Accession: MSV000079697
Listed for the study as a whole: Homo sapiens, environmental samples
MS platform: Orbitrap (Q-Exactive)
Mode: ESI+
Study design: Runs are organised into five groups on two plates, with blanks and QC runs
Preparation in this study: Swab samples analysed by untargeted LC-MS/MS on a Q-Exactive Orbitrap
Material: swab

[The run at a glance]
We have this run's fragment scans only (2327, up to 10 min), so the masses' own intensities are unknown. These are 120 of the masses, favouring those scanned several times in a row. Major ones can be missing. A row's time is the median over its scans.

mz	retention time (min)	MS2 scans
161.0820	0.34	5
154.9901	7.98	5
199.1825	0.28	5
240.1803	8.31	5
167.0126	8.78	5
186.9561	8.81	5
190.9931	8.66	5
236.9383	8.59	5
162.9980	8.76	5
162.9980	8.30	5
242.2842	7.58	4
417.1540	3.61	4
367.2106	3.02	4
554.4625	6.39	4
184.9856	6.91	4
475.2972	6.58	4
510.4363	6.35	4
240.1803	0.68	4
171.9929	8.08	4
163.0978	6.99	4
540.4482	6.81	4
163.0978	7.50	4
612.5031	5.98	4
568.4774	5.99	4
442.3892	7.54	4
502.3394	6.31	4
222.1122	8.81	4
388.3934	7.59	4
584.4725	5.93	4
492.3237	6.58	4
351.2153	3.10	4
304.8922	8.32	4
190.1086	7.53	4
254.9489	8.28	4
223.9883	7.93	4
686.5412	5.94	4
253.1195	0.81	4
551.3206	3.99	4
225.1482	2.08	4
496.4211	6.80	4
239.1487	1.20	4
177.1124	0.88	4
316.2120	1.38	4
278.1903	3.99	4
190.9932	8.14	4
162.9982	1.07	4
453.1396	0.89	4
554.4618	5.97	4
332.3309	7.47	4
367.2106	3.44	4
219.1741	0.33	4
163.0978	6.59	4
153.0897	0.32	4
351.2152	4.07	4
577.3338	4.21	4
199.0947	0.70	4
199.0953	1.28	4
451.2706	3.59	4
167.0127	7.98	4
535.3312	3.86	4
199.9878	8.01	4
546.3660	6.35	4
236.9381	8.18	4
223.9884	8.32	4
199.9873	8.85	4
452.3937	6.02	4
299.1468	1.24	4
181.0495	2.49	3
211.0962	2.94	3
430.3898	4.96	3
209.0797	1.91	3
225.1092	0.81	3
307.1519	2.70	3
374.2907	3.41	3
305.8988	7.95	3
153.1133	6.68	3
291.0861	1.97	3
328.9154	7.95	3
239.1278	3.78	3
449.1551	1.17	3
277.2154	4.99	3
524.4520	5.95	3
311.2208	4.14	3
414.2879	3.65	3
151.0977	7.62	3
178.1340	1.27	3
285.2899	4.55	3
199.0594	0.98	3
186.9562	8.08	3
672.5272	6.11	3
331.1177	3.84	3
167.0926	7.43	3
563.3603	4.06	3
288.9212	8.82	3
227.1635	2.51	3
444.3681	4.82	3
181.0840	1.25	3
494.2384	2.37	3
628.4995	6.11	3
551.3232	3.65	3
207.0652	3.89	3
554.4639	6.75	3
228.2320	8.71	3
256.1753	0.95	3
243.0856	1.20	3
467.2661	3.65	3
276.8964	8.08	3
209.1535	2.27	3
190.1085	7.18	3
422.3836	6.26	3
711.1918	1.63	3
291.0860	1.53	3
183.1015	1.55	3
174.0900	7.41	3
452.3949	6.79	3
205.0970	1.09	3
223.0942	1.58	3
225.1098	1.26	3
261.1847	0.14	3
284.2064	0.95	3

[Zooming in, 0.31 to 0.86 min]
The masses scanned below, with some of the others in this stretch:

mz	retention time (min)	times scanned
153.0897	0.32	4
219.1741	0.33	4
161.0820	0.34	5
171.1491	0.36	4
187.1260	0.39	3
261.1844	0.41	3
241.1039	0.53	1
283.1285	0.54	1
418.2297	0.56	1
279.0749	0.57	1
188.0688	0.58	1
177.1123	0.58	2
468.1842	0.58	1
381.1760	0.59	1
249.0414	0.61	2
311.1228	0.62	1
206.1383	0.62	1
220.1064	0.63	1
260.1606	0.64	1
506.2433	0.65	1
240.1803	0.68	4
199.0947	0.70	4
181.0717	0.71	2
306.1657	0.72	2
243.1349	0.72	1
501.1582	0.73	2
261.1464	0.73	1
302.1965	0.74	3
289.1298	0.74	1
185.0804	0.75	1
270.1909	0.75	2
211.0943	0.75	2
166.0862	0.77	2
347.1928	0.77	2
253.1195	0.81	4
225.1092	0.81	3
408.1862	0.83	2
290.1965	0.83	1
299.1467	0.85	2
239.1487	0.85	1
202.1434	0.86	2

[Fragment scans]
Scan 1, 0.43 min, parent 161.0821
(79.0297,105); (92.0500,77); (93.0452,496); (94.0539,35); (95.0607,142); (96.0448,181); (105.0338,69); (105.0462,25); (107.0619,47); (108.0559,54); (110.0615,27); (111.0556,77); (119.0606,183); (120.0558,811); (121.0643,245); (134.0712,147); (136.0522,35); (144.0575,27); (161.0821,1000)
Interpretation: Composition C8H9N4+; not identified further. Estimated probability 0.97.
Annotated peaks:
- 161.0821 C8H9N4+ precursor
- 134.0712 C7H8N3+
- 121.0643 C6H7N3+•
- 120.0558 C6H6N3+
- 119.0606 C7H7N2+
- 108.0559 C5H6N3+
- 95.0607 C5H7N2+
- 93.0452 C5H5N2+
- 92.0500 C6H6N+
- 79.0297 C4H3N2+

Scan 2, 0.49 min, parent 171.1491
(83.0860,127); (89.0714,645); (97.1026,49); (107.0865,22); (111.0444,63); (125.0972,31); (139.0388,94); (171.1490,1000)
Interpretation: Ion C9H19N2O+, likely [M+H]+ of C9H18N2O; structure open. Estimated probability 0.91.
Chance of each structure for C9H18N2O [M+H]+:
- 3-Cyclohexyl-1,1-dimethylurea, CN(C)C(=O)NC1CCCCC1: 0.25
- 1-Cyclohexyl-3-ethylurea, CCNC(=O)NC1CCCCC1: 0.05
- other: 0.70
Annotated peaks:
- 171.1490 C9H19N2O+ precursor
- 89.0714 C3H9N2O+
- 83.0860 C6H11+

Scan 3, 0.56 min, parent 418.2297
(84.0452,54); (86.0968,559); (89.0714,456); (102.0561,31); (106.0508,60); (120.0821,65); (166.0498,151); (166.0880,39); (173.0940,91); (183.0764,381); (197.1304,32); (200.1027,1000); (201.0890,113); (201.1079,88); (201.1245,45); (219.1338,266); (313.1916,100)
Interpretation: Ion C17H32N5O7+, likely [M+H]+ of C17H31N5O7; structure open. Estimated probability 0.99.
Chance of each structure for C17H31N5O7 [M+H]+:
- CC(C)CC(NC(=O)C(CCC(N)=O)NC(=O)C(C)N)C(=O)NC(CO)C(=O)O (in silico): 0.07
- CCC(C)C(NC(=O)C(CCC(N)=O)NC(=O)C(C)N)C(=O)NC(CO)C(=O)O (in silico): 0.04
- other: 0.89
Annotated peaks:
- 219.1338 C9H19N2O4+
- 201.1245 C9H17N2O3+
- 201.0890 C11H11N3O+•
- 200.1027 C8H14N3O3+
- 183.0764 C8H11N2O3+
- 166.0498 C8H8NO3+
- 106.0508 C3H8NO3+
- 89.0714 C3H9N2O+
- 86.0968 C5H12N+
- 84.0452 C4H6NO+

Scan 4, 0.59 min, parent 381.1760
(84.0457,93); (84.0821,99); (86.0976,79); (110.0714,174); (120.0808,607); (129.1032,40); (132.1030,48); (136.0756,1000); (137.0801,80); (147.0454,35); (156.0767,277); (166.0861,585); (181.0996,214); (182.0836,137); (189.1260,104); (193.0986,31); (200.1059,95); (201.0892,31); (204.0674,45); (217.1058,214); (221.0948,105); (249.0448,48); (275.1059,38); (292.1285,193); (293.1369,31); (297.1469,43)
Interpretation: By mass alone: 156.0767 C6H10N3O2+, 120.0808 C8H10N+, 110.0714 C5H8N3+.

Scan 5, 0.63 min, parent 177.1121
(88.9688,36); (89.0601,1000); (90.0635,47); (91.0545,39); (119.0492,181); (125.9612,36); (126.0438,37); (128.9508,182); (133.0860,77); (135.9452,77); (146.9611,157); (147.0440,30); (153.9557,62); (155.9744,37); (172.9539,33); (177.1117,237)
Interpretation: Best ion formula, uncertain: C8H17O4+. Estimated probability 0.81.
Annotated peaks:
- 177.1117 C8H17O4+ precursor
- 133.0860 C6H13O3+
- 89.0601 C4H9O2+

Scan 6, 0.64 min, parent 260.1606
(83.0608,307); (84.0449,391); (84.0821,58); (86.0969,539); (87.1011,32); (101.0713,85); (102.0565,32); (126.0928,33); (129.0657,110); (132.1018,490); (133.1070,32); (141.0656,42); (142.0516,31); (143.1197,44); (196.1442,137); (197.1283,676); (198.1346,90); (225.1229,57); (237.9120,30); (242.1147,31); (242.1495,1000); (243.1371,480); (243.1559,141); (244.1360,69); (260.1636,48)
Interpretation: Ion C11H22N3O4+, likely [M+H]+ of C11H21N3O4; structure open. Estimated probability 0.99.
Chance of each structure for C11H21N3O4 [M+H]+:
- Gln-Ile, CCC(C)C(NC(=O)C(N)CCC(N)=O)C(=O)O: 0.10
- Gln-Leu, CC(C)CC(NC(=O)C(N)CCC(N)=O)C(=O)O: 0.06
- other: 0.84
Annotated peaks:
- 260.1636 C11H22N3O4+ precursor
- 242.1495 C11H20N3O3+
- 225.1229 C11H17N2O3+
- 197.1283 C10H17N2O2+
- 196.1442 C10H18N3O+
- 141.0656 C6H9N2O2+
- 132.1018 C6H14NO2+
- 129.0657 C5H9N2O2+
- 101.0713 C4H9N2O+
- 86.0969 C5H12N+
- 84.0449 C4H6NO+
- 83.0608 C4H7N2+

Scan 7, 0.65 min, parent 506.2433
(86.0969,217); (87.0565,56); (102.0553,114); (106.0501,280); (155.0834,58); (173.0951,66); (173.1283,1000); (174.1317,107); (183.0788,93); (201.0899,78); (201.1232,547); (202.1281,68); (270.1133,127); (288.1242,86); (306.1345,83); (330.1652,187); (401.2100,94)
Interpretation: By mass alone: 106.0501 C3H8NO3+, 102.0553 C4H8NO2+, 86.0969 C5H12N+.

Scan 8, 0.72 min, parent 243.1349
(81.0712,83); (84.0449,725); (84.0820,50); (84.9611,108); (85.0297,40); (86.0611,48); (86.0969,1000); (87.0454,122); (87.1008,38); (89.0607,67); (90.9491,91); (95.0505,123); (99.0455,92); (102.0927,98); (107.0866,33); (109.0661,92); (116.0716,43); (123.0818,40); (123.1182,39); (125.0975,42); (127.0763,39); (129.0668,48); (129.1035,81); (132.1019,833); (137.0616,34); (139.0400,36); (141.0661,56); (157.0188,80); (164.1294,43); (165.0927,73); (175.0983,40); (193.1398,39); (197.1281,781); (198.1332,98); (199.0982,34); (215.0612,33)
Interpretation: Elutes with scan 6, and together they fit one molecule, C11H21N3O4, as [M+H]+ there and [M+H-NH3]+ here. That would make the ion C11H19N2O4+.
Chance of each structure for C11H18N2O4 [M+H]+:
- 3-(5-butan-2-yl-3,6-dioxopiperazin-2-yl)propanoic acid, CCC(C)C1NC(=O)C(CCC(=O)O)NC1=O: 0.05
- PyroglutamylIsoleucine, CCC(C)C(NC(=O)C1CCC(=O)N1)C(=O)O: 0.04
- Pyroglutamylleucine, CC(C)CC(NC(=O)C1CCC(=O)N1)C(=O)O: 0.03
- other: 0.88
Annotated peaks:
- 197.1281 C10H17N2O2+
- 141.0661 C6H9N2O2+
- 132.1019 C6H14NO2+
- 129.0668 C5H9N2O2+
- 116.0716 C5H10NO2+
- 89.0607 C4H9O2+
- 86.0969 C5H12N+
- 86.0611 C4H8NO+
- 84.0449 C4H6NO+

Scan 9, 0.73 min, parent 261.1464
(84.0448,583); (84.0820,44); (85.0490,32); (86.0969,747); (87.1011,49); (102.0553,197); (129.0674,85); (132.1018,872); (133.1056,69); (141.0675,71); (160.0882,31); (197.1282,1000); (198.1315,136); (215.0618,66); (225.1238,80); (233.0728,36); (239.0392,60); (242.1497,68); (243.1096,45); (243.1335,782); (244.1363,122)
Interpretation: By mass alone: 102.0553 C4H8NO2+, 86.0969 C5H12N+, 84.0448 C4H6NO+.

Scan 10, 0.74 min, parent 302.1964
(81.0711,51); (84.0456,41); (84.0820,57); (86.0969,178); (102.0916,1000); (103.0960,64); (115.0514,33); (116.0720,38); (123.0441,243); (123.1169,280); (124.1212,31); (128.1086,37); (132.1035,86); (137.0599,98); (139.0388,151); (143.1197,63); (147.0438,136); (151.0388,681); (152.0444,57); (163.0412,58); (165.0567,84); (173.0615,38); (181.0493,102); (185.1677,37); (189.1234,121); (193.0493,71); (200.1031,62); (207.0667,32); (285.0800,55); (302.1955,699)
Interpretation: Tentatively CC1(C)CC(OC(=O)CCC(=O)O)CC(C)(C)N1CCO (C15H27NO5, [M+H]+). Estimated probability 0.69.
Chance of each structure for C15H27NO5 [M+H]+:
- CC1(C)CC(OC(=O)CCC(=O)O)CC(C)(C)N1CCO: 0.69
- other: 0.31
Annotated peaks:
- 302.1955 C15H28NO5+ precursor
- 151.0388 C8H7O3+
- 147.0438 C9H7O2+
- 139.0388 C7H7O3+
- 137.0599 C8H9O2+
- 123.1169 C9H15+
- 123.0441 C7H7O2+
- 102.0916 C5H12NO+
- 86.0969 C5H12N+

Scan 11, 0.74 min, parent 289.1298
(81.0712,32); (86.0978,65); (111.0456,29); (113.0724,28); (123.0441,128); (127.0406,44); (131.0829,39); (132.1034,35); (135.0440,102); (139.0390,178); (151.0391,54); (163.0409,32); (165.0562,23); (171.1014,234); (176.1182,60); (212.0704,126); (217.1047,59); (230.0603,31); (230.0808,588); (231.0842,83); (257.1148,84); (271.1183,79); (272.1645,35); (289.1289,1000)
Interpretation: Ion C14H17N4O3+, likely [M+H]+ of C14H16N4O3; structure open. Estimated probability 0.74.
Annotated peaks:
- 289.1289 C14H17N4O3+ precursor
- 271.1183 C14H15N4O2+
- 230.0808 C13H12NO3+
- 212.0704 C13H10NO2+
- 176.1182 C10H14N3+
- 151.0391 C8H7O3+
- 139.0390 C7H7O3+
- 135.0440 C8H7O2+
- 123.0441 C7H7O2+

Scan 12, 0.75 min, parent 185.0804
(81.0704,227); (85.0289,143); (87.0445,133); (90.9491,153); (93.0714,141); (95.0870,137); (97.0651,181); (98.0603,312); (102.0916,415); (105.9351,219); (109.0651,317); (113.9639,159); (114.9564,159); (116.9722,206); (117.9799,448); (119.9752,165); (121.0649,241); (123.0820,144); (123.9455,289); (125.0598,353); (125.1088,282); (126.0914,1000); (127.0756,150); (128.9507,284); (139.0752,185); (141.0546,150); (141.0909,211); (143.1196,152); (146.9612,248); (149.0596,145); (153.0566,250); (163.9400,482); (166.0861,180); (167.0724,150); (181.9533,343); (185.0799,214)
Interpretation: Best ion formula, uncertain: C9H13O4+. This scan alone may not settle the call. Some main peaks are unassigned, so the spectrum may be mixed.

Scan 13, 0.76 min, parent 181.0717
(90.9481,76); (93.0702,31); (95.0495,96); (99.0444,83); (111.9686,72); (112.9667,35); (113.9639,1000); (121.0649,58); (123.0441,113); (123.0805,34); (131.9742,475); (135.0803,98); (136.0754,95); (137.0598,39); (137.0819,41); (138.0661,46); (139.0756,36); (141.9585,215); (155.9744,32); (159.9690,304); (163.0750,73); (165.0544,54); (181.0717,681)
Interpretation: Best ion formula, uncertain: C7H9N4O2+. Some main peaks are unassigned, so the spectrum may be mixed.

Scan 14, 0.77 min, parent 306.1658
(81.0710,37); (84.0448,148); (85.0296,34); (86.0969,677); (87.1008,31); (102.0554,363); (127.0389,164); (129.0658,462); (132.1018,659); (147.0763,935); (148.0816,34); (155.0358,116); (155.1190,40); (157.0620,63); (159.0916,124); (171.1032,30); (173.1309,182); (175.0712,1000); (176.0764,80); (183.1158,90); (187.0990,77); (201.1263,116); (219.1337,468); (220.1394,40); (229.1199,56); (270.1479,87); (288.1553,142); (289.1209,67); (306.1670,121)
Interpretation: Ion C12H24N3O6+, likely [M+H]+ of C12H23N3O6; structure open. Estimated probability 0.97.
Chance of each structure for C12H23N3O6 [M+H]+:
- Ser-Ser-Leu, CC(C)CC(NC(=O)C(CO)NC(=O)C(N)CO)C(=O)O: 0.49
- Ser-Ser-Ile, CCC(C)C(NC(=O)C(CO)NC(=O)C(N)CO)C(=O)O: 0.10
- other: 0.41
Annotated peaks:
- 306.1670 C12H24N3O6+ precursor
- 288.1553 C12H22N3O5+
- 219.1337 C9H19N2O4+
- 175.0712 C6H11N2O4+
- 159.0916 C10H11N2+
- 147.0763 C5H11N2O3+
- 132.1018 C6H14NO2+
- 129.0658 C5H9N2O2+
- 127.0389 C6H7O3+
- 102.0554 C4H8NO2+
- 86.0969 C5H12N+
- 84.0448 C4H6NO+

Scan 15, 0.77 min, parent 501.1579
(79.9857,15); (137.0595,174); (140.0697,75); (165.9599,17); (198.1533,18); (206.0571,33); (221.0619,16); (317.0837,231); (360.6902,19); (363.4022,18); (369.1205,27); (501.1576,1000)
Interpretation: Best ion formula, uncertain: C20H30NaO13+. This scan alone may not settle the call. Estimated probability 0.86.
Chance of each structure for C20H30O13 [M+Na]+:
- Kelampayoside A, COc1cc(OC2OC(COC3OCC(O)(CO)C3O)C(O)C(O)C2O)cc(OC)c1OC: 0.14
- COc1cc(OC2OC(COC3OCC(O)C(O)C3O)C(O)C(O)C2O)cc(OC)c1OC: 0.03
- other: 0.83
Annotated peaks:
- 501.1576 C20H30NaO13+ precursor
- 317.0837 C11H18NaO9+
- 206.0571 C11H10O4+•
- 137.0595 C8H9O2+

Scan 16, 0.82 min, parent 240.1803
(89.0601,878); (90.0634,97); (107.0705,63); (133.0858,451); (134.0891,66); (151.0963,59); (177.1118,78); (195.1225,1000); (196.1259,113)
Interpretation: [M+NH4]+ of C10H22O5, probably 3,6,9,12-Tetraoxatetradecan-1-ol, CCOCCOCCOCCOCCO. Estimated probability 0.73.
Chance of each structure for C10H22O5 [M+NH4]+:
- 3,6,9,12-Tetraoxatetradecan-1-ol, CCOCCOCCOCCOCCO: 0.73
- other: 0.27
Annotated peaks:
- 195.1225 C8H19O5+
- 177.1118 C8H17O4+
- 151.0963 C6H15O4+ from *OCCOCCOCCO
- 107.0705 C4H11O3+ from *OCCOCCO
- 89.0601 C4H9O2+

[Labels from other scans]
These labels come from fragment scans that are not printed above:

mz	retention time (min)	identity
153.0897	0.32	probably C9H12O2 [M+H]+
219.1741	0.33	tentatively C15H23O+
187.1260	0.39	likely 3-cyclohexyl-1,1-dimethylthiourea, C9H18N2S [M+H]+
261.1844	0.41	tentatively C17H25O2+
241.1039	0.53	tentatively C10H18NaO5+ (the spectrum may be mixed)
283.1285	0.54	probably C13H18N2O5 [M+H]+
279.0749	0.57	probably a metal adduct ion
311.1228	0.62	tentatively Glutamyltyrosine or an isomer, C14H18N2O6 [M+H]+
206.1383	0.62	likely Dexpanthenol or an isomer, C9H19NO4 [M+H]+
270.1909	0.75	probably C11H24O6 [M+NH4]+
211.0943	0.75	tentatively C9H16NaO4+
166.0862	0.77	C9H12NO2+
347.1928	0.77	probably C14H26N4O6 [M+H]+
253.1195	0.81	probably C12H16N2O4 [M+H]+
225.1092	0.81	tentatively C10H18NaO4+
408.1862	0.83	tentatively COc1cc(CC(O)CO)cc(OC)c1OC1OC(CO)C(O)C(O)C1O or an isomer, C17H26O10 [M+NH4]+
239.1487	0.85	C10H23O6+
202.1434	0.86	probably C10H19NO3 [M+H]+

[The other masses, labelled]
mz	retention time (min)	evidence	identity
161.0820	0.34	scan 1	C8H9N4+
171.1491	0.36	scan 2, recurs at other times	probably C9H18N2O [M+H]+ (perhaps background, or a peak's tail)
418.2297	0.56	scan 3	probably C17H31N5O7 [M+H]+
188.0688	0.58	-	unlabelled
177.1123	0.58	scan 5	tentatively C8H17O4+
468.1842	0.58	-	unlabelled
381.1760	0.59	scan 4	unlabelled
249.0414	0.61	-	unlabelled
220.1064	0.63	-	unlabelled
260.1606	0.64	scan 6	probably C11H21N3O4 [M+H]+
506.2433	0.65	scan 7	unlabelled
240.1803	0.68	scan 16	likely 3,6,9,12-Tetraoxatetradecan-1-ol, C10H22O5 [M+NH4]+, usually a lab contaminant
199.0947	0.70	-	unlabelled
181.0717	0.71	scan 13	tentatively C7H9N4O2+ (the spectrum may be mixed)
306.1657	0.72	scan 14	probably C12H23N3O6 [M+H]+
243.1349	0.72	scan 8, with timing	probably [M+H-NH3]+ of the molecule that gives 260.1606 (C11H21N3O4)
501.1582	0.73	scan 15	tentatively C20H30NaO13+
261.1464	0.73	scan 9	unlabelled
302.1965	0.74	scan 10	tentatively CC1(C)CC(OC(=O)CCC(=O)O)CC(C)(C)N1CCO, C15H27NO5 [M+H]+, usually a lab contaminant
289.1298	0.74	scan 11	probably C14H16N4O3 [M+H]+
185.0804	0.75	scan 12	tentatively C9H13O4+ (the spectrum may be mixed)
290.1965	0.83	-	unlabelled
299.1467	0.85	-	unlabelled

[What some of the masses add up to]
- At 0.64 min, 2 masses probably come from one molecule, C11H21N3O4: 260.1606 [M+H]+ and 243.1349 [M+H-NH3]+.